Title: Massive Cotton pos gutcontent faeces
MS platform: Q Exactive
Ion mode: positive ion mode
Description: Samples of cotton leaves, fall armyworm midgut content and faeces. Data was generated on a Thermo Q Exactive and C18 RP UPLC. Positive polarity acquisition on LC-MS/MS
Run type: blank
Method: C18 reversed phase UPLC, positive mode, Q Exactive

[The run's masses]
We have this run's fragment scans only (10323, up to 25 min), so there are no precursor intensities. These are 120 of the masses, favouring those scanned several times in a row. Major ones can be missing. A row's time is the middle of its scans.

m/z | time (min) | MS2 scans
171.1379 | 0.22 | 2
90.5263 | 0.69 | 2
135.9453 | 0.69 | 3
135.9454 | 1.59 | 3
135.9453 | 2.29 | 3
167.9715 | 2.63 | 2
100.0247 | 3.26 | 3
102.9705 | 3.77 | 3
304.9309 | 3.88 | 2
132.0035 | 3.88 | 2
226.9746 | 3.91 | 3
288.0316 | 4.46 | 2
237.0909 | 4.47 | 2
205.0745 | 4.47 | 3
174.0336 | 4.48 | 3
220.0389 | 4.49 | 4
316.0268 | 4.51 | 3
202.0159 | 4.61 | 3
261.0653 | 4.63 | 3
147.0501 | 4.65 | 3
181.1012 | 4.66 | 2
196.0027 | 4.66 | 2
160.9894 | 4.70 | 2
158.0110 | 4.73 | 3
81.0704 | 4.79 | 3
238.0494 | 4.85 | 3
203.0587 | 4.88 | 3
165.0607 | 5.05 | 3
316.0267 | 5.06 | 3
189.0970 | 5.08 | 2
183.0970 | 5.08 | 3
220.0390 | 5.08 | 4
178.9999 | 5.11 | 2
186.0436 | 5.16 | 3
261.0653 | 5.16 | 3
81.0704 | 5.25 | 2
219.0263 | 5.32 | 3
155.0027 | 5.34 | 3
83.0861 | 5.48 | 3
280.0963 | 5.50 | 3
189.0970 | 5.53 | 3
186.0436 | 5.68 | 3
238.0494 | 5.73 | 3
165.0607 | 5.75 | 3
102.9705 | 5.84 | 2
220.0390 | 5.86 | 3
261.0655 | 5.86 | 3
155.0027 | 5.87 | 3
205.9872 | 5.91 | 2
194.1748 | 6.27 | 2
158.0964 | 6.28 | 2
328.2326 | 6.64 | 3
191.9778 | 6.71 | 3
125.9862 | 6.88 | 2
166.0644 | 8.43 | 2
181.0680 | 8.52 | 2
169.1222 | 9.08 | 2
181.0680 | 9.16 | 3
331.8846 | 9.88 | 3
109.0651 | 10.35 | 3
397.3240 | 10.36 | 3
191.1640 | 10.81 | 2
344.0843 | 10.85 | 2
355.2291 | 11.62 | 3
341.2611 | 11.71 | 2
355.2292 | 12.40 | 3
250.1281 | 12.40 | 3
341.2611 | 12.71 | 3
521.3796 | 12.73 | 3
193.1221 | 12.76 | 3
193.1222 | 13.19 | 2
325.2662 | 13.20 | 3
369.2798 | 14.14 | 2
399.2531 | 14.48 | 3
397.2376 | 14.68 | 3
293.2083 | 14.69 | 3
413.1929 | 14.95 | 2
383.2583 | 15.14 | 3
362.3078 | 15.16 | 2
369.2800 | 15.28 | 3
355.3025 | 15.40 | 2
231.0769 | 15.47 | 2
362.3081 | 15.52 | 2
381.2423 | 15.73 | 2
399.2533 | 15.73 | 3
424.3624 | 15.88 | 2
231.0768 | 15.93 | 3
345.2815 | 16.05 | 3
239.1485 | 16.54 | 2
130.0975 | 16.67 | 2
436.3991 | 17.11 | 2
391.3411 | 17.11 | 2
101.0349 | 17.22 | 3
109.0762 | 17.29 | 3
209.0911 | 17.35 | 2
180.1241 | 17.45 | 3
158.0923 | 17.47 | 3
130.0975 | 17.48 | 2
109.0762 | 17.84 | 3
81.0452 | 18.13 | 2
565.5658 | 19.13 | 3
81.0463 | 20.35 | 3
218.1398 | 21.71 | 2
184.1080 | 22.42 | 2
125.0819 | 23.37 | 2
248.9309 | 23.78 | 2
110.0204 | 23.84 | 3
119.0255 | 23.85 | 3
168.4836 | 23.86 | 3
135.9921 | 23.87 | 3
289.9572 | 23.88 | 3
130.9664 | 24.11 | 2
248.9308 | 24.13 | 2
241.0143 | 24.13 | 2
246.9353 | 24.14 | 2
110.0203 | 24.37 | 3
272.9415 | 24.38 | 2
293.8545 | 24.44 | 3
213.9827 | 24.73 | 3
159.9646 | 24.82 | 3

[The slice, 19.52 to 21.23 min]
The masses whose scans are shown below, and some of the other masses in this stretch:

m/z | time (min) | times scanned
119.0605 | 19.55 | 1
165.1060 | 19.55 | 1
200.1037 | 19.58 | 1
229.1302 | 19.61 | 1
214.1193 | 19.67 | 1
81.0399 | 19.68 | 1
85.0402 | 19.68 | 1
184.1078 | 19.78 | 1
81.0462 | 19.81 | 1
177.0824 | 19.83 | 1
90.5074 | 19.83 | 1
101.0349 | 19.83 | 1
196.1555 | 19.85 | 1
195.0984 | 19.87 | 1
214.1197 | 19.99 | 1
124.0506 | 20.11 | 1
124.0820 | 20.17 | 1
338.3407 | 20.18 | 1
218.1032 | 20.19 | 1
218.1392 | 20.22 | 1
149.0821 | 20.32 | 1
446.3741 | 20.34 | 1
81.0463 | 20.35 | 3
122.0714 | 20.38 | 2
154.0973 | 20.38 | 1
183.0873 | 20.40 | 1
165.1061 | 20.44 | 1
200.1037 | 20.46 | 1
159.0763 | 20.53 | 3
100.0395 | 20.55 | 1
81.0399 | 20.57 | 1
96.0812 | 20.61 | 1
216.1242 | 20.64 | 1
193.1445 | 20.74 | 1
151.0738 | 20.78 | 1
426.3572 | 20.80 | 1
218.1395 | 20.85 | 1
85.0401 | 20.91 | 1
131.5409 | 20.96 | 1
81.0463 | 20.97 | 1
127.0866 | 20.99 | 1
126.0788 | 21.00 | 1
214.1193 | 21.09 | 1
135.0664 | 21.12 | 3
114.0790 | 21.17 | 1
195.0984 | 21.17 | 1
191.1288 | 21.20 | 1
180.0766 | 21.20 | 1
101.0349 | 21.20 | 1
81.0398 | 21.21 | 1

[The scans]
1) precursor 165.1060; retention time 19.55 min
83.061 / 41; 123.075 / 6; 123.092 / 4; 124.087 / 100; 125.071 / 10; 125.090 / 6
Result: No formula scored well. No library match.

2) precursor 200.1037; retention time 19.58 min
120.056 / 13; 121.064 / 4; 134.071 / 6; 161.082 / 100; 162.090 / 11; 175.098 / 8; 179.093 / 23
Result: By mass alone: 134.071 C7H8N3+. No formula scored well. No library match.

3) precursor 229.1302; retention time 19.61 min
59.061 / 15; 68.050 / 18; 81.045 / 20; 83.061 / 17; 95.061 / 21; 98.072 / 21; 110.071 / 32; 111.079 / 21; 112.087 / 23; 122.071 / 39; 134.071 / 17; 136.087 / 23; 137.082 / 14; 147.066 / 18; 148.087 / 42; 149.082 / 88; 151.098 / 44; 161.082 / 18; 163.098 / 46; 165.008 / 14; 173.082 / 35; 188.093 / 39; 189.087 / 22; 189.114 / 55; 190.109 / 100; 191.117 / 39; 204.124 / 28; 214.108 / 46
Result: Ion formula probably C9H17N4O3+. Another ion of the same compound would help confirm this. Estimated probability 0.75.
Peak assignments:
- 163.098 C8H11N4+
- 161.082 C8H9N4+
- 151.098 C7H11N4+ (loss of C2H6O3)
- 149.082 C7H9N4+
- 148.087 C8H10N3+
- 147.066 C7H7N4+
- 137.082 C6H9N4+ (loss of C3H8O3)
- 136.087 C7H10N3+ (loss of C2H7NO3)
- 134.071 C7H8N3+
- 122.071 C6H8N3+ (loss of C3H9NO3)
- 112.087 C5H10N3+ (loss of C4H7NO3)
- 110.071 C5H8N3+ (loss of C4H9NO3)
- 98.072 C4H8N3+ (loss of C5H9NO3)
- 95.061 C5H7N2+ (loss of C4H10N2O3)
- 83.061 C4H7N2+ (loss of C5H10N2O3)
- 81.045 C4H5N2+ (loss of C5H12N2O3)
- 68.050 C4H6N+ (loss of C5H11N3O3)
- 59.061 C2H7N2+ (loss of C7H10N2O3)

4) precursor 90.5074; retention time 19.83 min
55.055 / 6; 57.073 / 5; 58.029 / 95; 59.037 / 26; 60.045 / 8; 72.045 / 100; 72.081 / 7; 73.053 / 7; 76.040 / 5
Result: No formula scored well. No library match.

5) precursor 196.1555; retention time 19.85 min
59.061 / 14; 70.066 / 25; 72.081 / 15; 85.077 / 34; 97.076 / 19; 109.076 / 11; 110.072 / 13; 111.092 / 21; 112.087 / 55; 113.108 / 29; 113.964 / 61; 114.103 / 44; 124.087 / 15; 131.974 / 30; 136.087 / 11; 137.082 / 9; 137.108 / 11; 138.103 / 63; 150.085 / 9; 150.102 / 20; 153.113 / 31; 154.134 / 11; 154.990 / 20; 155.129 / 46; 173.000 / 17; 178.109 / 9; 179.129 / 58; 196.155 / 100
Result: Neutral losses: NH3 to 179.129, C3H9N to 137.082. By mass alone: 155.129 C7H15N4+, 154.134 C8H16N3+, 153.113 C7H13N4+, 150.102 C8H12N3+, 138.103 C7H12N3+, 137.108 C8H13N2+, 136.087 C7H10N3+, 124.087 C6H10N3+, 114.103 C5H12N3+, 113.108 C6H13N2+, 112.087 C5H10N3+, 111.092 C6H11N2+, 110.072 C5H8N3+, 109.076 C6H9N2+, 97.076 C5H9N2+, 85.077 C4H9N2+, 59.061 C2H7N2+. Commonly read as 110.072 (histidine immonium), though other structures fit. No formula scored well. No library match.

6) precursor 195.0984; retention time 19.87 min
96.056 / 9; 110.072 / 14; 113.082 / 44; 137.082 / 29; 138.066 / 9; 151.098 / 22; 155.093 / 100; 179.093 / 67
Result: By mass alone: 138.066 C6H8N3O+, 113.082 C4H9N4+, 110.072 C5H8N3+, 96.056 C4H6N3+. No formula scored well. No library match.

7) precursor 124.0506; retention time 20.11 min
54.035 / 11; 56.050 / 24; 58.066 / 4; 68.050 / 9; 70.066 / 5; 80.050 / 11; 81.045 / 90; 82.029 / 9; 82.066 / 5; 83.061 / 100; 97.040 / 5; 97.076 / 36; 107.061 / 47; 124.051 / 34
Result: C5H6N3O+; most likely C5H5N3O as [M+H]+. No structure assigned.

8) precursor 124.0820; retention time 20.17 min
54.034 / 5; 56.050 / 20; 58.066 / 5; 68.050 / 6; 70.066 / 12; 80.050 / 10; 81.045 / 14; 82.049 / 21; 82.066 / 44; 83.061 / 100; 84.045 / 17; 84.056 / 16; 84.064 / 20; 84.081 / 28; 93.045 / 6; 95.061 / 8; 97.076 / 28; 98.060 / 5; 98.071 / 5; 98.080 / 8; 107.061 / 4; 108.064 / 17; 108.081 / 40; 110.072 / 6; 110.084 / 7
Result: No formula scored well. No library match.

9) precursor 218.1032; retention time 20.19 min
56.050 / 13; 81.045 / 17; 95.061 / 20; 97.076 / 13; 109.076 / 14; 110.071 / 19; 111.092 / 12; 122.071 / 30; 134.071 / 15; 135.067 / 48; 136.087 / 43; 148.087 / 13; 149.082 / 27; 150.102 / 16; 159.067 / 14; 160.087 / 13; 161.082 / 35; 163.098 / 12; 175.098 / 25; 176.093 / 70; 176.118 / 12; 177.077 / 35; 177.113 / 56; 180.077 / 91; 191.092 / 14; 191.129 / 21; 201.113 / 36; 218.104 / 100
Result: The ion is C10H12N5O+. Another ion of the same compound would help confirm this. Estimated probability 0.91.
Peak assignments:
- 218.104 C10H12N5O+ (precursor)
- 191.092 C9H11N4O+ (loss of HCN)
- 177.077 C8H9N4O+ (loss of C2H3N)
- 176.093 C8H10N5+ (loss of C2H2O)
- 175.098 C9H11N4+ (loss of HNCO)
- 163.098 C8H11N4+ (loss of C2HNO)
- 161.082 C8H9N4+ (loss of C2H3NO)
- 160.087 C9H10N3+ (loss of CH2N2O)
- 159.067 C8H7N4+ (loss of C2H5NO)
- 150.102 C8H12N3+ (loss of C2N2O)
- 149.082 C7H9N4+ (loss of C3H3NO)
- 148.087 C8H10N3+ (loss of C2H2N2O)
- 136.087 C7H10N3+ (loss of C3H2N2O)
- 135.067 C6H7N4+ (loss of C4H5NO)
- 134.071 C7H8N3+ (loss of C3H4N2O)
- 122.071 C6H8N3+ (loss of C4H4N2O)
- 110.071 C5H8N3+ (loss of C5H4N2O)
- 109.076 C6H9N2+ (loss of C4H3N3O)
- 97.076 C5H9N2+ (loss of C5H3N3O)
- 95.061 C5H7N2+ (loss of C5H5N3O)
- 81.045 C4H5N2+ (loss of C6H7N3O)
- 56.050 C3H6N+ (loss of C7H6N4O)

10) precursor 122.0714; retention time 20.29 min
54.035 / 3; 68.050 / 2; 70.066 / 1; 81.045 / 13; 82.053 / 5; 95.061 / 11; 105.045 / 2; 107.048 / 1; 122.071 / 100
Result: The ion is C6H8N3+. Estimated probability 1.00.
Peak assignments:
- 122.071 C6H8N3+ (precursor)
- 105.045 C6H5N2+ (loss of NH3)
- 95.061 C5H7N2+ (loss of HCN)
- 81.045 C4H5N2+ (loss of C2H3N)
- 68.050 C4H6N+ (loss of C2H2N2)
- 54.035 C3H4N+ (loss of C3H4N2)

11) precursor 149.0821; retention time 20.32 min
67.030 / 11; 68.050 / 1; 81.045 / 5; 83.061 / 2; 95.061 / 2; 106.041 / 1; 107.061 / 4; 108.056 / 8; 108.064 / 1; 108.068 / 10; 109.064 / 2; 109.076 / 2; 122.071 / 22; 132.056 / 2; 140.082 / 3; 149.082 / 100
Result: The ion is C7H9N4+. Estimated probability 1.00.
Peak assignments:
- 149.082 C7H9N4+ (precursor)
- 132.056 C7H6N3+ (loss of NH3)
- 122.071 C6H8N3+ (loss of HCN)
- 109.076 C6H9N2+ (loss of CN2)
- 108.068 C6H8N2+•
- 108.056 C5H6N3+ (loss of C2H3N)
- 107.061 C6H7N2+ (loss of CH2N2)
- 106.041 C5H4N3+ (loss of C2H5N)
- 95.061 C5H7N2+ (loss of C2H2N2)
- 83.061 C4H7N2+ (loss of C3H2N2)
- 81.045 C4H5N2+ (loss of C3H4N2)
- 68.050 C4H6N+ (loss of C3H3N3)
- 67.030 C3H3N2+ (loss of C4H6N2)

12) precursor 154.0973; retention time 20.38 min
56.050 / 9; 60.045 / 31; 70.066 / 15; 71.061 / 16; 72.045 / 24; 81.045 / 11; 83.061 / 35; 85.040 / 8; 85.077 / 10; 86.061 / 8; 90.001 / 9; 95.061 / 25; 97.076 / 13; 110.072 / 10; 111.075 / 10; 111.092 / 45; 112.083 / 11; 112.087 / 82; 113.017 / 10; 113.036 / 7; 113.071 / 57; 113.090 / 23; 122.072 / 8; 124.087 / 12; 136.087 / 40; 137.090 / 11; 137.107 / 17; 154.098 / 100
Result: The ion is C7H12N3O+. Estimated probability 0.99.
Peak assignments:
- 154.098 C7H12N3O+ (precursor)
- 136.087 C7H10N3+ (loss of H2O)
- 124.087 C6H10N3+ (loss of CH2O)
- 122.072 C6H8N3+ (loss of CH4O)
- 113.071 C5H9N2O+ (loss of C2H3N)
- 112.087 C5H10N3+ (loss of C2H2O)
- 111.092 C6H11N2+ (loss of HNCO)
- 110.072 C5H8N3+ (loss of C2H4O)
- 97.076 C5H9N2+ (loss of C2H3NO)
- 95.061 C5H7N2+ (loss of C2H5NO)
- 86.061 C4H8NO+ (loss of C3H4N2)
- 85.077 C4H9N2+ (loss of C3H3NO)
- 85.040 C3H5N2O+ (loss of C4H7N)
- 83.061 C4H7N2+ (loss of C3H5NO)
- 81.045 C4H5N2+ (loss of C3H7NO)
- 72.045 C3H6NO+ (loss of C4H6N2)
- 71.061 C3H7N2+ (loss of C4H5NO)
- 70.066 C4H8N+ (loss of C3H4N2O)
- 60.045 C2H6NO+ (loss of C5H6N2)
- 56.050 C3H6N+ (loss of C4H6N2O)

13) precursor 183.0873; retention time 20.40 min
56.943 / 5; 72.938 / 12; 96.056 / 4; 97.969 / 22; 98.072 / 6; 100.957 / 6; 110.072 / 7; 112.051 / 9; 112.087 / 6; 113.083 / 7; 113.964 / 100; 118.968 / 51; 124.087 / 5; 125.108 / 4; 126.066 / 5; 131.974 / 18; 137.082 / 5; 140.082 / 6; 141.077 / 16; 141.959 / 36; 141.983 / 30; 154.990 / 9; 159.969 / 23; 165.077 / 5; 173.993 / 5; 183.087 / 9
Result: Ion formula probably C7H11N4O2+. May be an in-source fragment. Some main peaks are unassigned, so the spectrum may be mixed.

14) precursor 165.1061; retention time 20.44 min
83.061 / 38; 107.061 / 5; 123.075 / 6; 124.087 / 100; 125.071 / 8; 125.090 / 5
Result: No formula scored well. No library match.

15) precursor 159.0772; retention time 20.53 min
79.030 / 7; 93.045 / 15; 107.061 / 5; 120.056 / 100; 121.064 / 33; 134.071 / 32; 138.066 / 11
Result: By mass alone: 107.061 C6H7N2+, 93.045 C5H5N2+. No formula scored well. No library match.

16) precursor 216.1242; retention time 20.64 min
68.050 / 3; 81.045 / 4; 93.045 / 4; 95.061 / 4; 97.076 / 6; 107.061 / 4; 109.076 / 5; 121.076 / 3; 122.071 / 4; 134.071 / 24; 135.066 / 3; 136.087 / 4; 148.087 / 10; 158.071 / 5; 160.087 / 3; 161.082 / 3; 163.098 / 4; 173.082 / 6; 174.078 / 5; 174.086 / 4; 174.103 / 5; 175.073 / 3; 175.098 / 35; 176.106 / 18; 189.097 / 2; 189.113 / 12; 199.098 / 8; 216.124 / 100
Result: The ion is C11H14N5+. Estimated probability 1.00.
Peak assignments:
- 216.124 C11H14N5+ (precursor)
- 199.098 C11H11N4+ (loss of NH3)
- 189.113 C10H13N4+ (loss of HCN)
- 176.106 C9H12N4+•
- 175.098 C9H11N4+ (loss of C2H3N)
- 174.103 C10H12N3+ (loss of CH2N2)
- 174.078 C8H8N5+ (loss of C3H6)
- 173.082 C9H9N4+ (loss of C2H5N)
- 163.098 C8H11N4+ (loss of C3H3N)
- 161.082 C8H9N4+ (loss of C3H5N)
- 160.087 C9H10N3+ (loss of C2H4N2)
- 158.071 C9H8N3+ (loss of C2H6N2)
- 148.087 C8H10N3+ (loss of C3H4N2)
- 136.087 C7H10N3+ (loss of C4H4N2)
- 135.066 C6H7N4+ (loss of C5H7N)
- 134.071 C7H8N3+ (loss of C4H6N2)
- 122.071 C6H8N3+ (loss of C5H6N2)
- 121.076 C7H9N2+ (loss of C4H5N3)
- 109.076 C6H9N2+ (loss of C5H5N3)
- 107.061 C6H7N2+ (loss of C5H7N3)
- 97.076 C5H9N2+ (loss of C6H5N3)
- 95.061 C5H7N2+ (loss of C6H7N3)
- 93.045 C5H5N2+ (loss of C6H9N3)
- 81.045 C4H5N2+ (loss of C7H9N3)
- 68.050 C4H6N+ (loss of C7H8N4)

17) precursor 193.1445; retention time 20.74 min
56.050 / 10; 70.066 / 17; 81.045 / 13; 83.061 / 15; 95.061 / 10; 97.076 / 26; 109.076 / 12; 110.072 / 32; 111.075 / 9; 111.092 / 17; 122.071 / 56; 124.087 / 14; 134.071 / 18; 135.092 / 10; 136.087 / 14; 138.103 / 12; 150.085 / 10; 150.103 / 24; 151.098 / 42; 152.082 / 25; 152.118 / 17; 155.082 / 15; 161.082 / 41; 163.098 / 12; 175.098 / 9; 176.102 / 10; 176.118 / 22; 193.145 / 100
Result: Ion formula probably C10H17N4+. The call may need more than this one scan. Estimated probability 0.84.
Peak assignments:
- 193.145 C10H17N4+ (precursor)
- 176.118 C10H14N3+ (loss of NH3)
- 163.098 C8H11N4+ (loss of C2H6)
- 152.118 C8H14N3+ (loss of C2H3N)
- 151.098 C7H11N4+ (loss of C3H6)
- 150.103 C8H12N3+ (loss of C2H5N)
- 138.103 C7H12N3+ (loss of C3H5N)
- 136.087 C7H10N3+ (loss of C3H7N)
- 135.092 C8H11N2+ (loss of C2H6N2)
- 134.071 C7H8N3+ (loss of C3H9N)
- 124.087 C6H10N3+ (loss of C4H7N)
- 122.071 C6H8N3+ (loss of C4H9N)
- 111.092 C6H11N2+ (loss of C4H6N2)
- 110.072 C5H8N3+ (loss of C5H9N)
- 109.076 C6H9N2+ (loss of C4H8N2)
- 97.076 C5H9N2+ (loss of C5H8N2)
- 95.061 C5H7N2+ (loss of C5H10N2)
- 83.061 C4H7N2+ (loss of C6H10N2)
- 81.045 C4H5N2+ (loss of C6H12N2)
- 70.066 C4H8N+ (loss of C6H9N3)
- 56.050 C3H6N+ (loss of C7H11N3)

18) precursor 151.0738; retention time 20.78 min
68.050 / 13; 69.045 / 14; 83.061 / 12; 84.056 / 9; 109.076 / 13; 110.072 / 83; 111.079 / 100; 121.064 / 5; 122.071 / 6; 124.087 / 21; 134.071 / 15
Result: By mass alone: 134.071 C7H8N3+, 122.071 C6H8N3+, 110.072 C5H8N3+, 109.076 C6H9N2+, 84.056 C3H6N3+, 83.061 C4H7N2+. Commonly read as 110.072 (histidine immonium), though other structures fit. No formula scored well. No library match.

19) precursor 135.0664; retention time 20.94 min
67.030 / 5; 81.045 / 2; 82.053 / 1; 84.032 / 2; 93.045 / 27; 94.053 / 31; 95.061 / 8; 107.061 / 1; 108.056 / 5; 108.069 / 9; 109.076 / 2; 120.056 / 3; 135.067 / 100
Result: The ion is C6H7N4+. Estimated probability 1.00.
Peak assignments:
- 135.067 C6H7N4+ (precursor)
- 108.056 C5H6N3+ (loss of HCN)
- 95.061 C5H7N2+ (loss of CN2)
- 94.053 C5H6N2+•
- 93.045 C5H5N2+ (loss of CH2N2)
- 81.045 C4H5N2+ (loss of C2H2N2)
- 67.030 C3H3N2+ (loss of C3H4N2)

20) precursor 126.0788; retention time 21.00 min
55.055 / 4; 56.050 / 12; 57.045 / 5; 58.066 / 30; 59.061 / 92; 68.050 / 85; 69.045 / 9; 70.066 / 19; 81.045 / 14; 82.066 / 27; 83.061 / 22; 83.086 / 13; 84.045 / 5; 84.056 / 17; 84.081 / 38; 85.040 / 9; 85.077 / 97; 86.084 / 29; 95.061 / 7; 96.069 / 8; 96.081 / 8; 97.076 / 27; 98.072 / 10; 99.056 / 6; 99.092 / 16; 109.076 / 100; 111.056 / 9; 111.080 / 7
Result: By mass alone: 111.056 C5H7N2O+, 109.076 C6H9N2+, 99.056 C4H7N2O+, 98.072 C4H8N3+, 97.076 C5H9N2+, 96.081 C6H10N+, 95.061 C5H7N2+, 85.077 C4H9N2+, 85.040 C3H5N2O+, 84.081 C5H10N+, 84.056 C3H6N3+, 84.045 C4H6NO+, 83.061 C4H7N2+, 82.066 C5H8N+, 81.045 C4H5N2+, 70.066 C4H8N+, 69.045 C3H5N2+, 68.050 C4H6N+, 59.061 C2H7N2+, 58.066 C3H8N+, 56.050 C3H6N+. Commonly read as 84.081 (lysine or pipecolate immonium), 70.066 (proline immonium), though other structures fit. No formula scored well. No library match.

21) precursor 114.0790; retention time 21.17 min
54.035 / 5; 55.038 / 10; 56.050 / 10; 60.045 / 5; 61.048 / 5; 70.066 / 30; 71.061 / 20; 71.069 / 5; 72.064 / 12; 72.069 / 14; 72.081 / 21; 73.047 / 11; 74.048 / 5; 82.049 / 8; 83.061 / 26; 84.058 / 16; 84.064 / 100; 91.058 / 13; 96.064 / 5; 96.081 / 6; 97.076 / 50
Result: Neutral losses: C2H2O to 72.069. By mass alone: 97.076 C5H9N2+, 83.061 C4H7N2+, 72.081 C4H10N+, 71.061 C3H7N2+, 70.066 C4H8N+, 56.050 C3H6N+, 54.035 C3H4N+. Commonly read as 70.066 (proline immonium), though other structures fit. No formula scored well. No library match.

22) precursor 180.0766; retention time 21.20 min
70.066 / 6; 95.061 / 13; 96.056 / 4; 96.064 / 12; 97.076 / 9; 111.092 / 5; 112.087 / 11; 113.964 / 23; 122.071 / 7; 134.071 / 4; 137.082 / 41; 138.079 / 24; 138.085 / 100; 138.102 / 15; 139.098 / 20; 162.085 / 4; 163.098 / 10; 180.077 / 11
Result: Ion formula probably C8H10N3O2+. Some main peaks are unassigned, so the spectrum may be mixed.

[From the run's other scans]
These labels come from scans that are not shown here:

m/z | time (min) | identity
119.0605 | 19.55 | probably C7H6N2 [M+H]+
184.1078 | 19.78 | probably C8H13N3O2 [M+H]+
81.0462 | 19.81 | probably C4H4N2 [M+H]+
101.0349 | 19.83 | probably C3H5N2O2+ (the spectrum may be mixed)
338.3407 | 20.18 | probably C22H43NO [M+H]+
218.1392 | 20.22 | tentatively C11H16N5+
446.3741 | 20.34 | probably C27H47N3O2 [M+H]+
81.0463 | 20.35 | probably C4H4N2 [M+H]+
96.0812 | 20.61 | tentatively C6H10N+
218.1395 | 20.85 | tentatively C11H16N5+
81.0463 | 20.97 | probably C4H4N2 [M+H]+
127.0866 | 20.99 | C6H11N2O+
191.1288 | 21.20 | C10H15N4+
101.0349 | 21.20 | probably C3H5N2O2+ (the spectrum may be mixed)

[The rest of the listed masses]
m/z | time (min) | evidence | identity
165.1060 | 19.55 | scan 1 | not assigned
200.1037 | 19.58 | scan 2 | not assigned
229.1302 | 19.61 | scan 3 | tentatively C9H17N4O3+
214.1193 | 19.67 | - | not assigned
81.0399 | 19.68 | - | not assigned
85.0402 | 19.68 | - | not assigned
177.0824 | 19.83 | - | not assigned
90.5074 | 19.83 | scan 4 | not assigned
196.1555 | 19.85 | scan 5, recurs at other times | not assigned (perhaps background, or a peak's tail)
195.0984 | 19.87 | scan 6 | not assigned
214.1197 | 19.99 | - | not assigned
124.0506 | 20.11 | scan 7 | probably C5H5N3O [M+H]+
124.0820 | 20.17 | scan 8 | not assigned
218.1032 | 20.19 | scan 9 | probably C10H12N5O+
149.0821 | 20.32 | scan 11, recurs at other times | C7H9N4+ (perhaps background, or a peak's tail)
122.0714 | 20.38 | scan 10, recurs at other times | C6H8N3+ (perhaps background, or a peak's tail)
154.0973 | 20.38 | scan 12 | C7H12N3O+
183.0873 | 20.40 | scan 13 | tentatively C7H11N4O2+ (the spectrum may be mixed)
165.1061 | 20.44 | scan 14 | not assigned
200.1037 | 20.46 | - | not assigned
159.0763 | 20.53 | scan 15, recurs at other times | not assigned (perhaps background, or a peak's tail)
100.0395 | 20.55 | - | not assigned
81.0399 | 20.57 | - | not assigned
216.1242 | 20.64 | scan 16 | C11H14N5+
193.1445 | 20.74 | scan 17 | tentatively C10H17N4+
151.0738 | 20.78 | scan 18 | not assigned
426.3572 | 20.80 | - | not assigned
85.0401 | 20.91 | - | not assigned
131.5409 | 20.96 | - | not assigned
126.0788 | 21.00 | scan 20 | not assigned
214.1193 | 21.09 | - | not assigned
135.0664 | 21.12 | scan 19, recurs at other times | C6H7N4+ (perhaps background, or a peak's tail)
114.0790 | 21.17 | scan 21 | not assigned
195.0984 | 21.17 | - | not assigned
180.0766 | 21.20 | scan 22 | tentatively C8H10N3O2+ (the spectrum may be mixed)
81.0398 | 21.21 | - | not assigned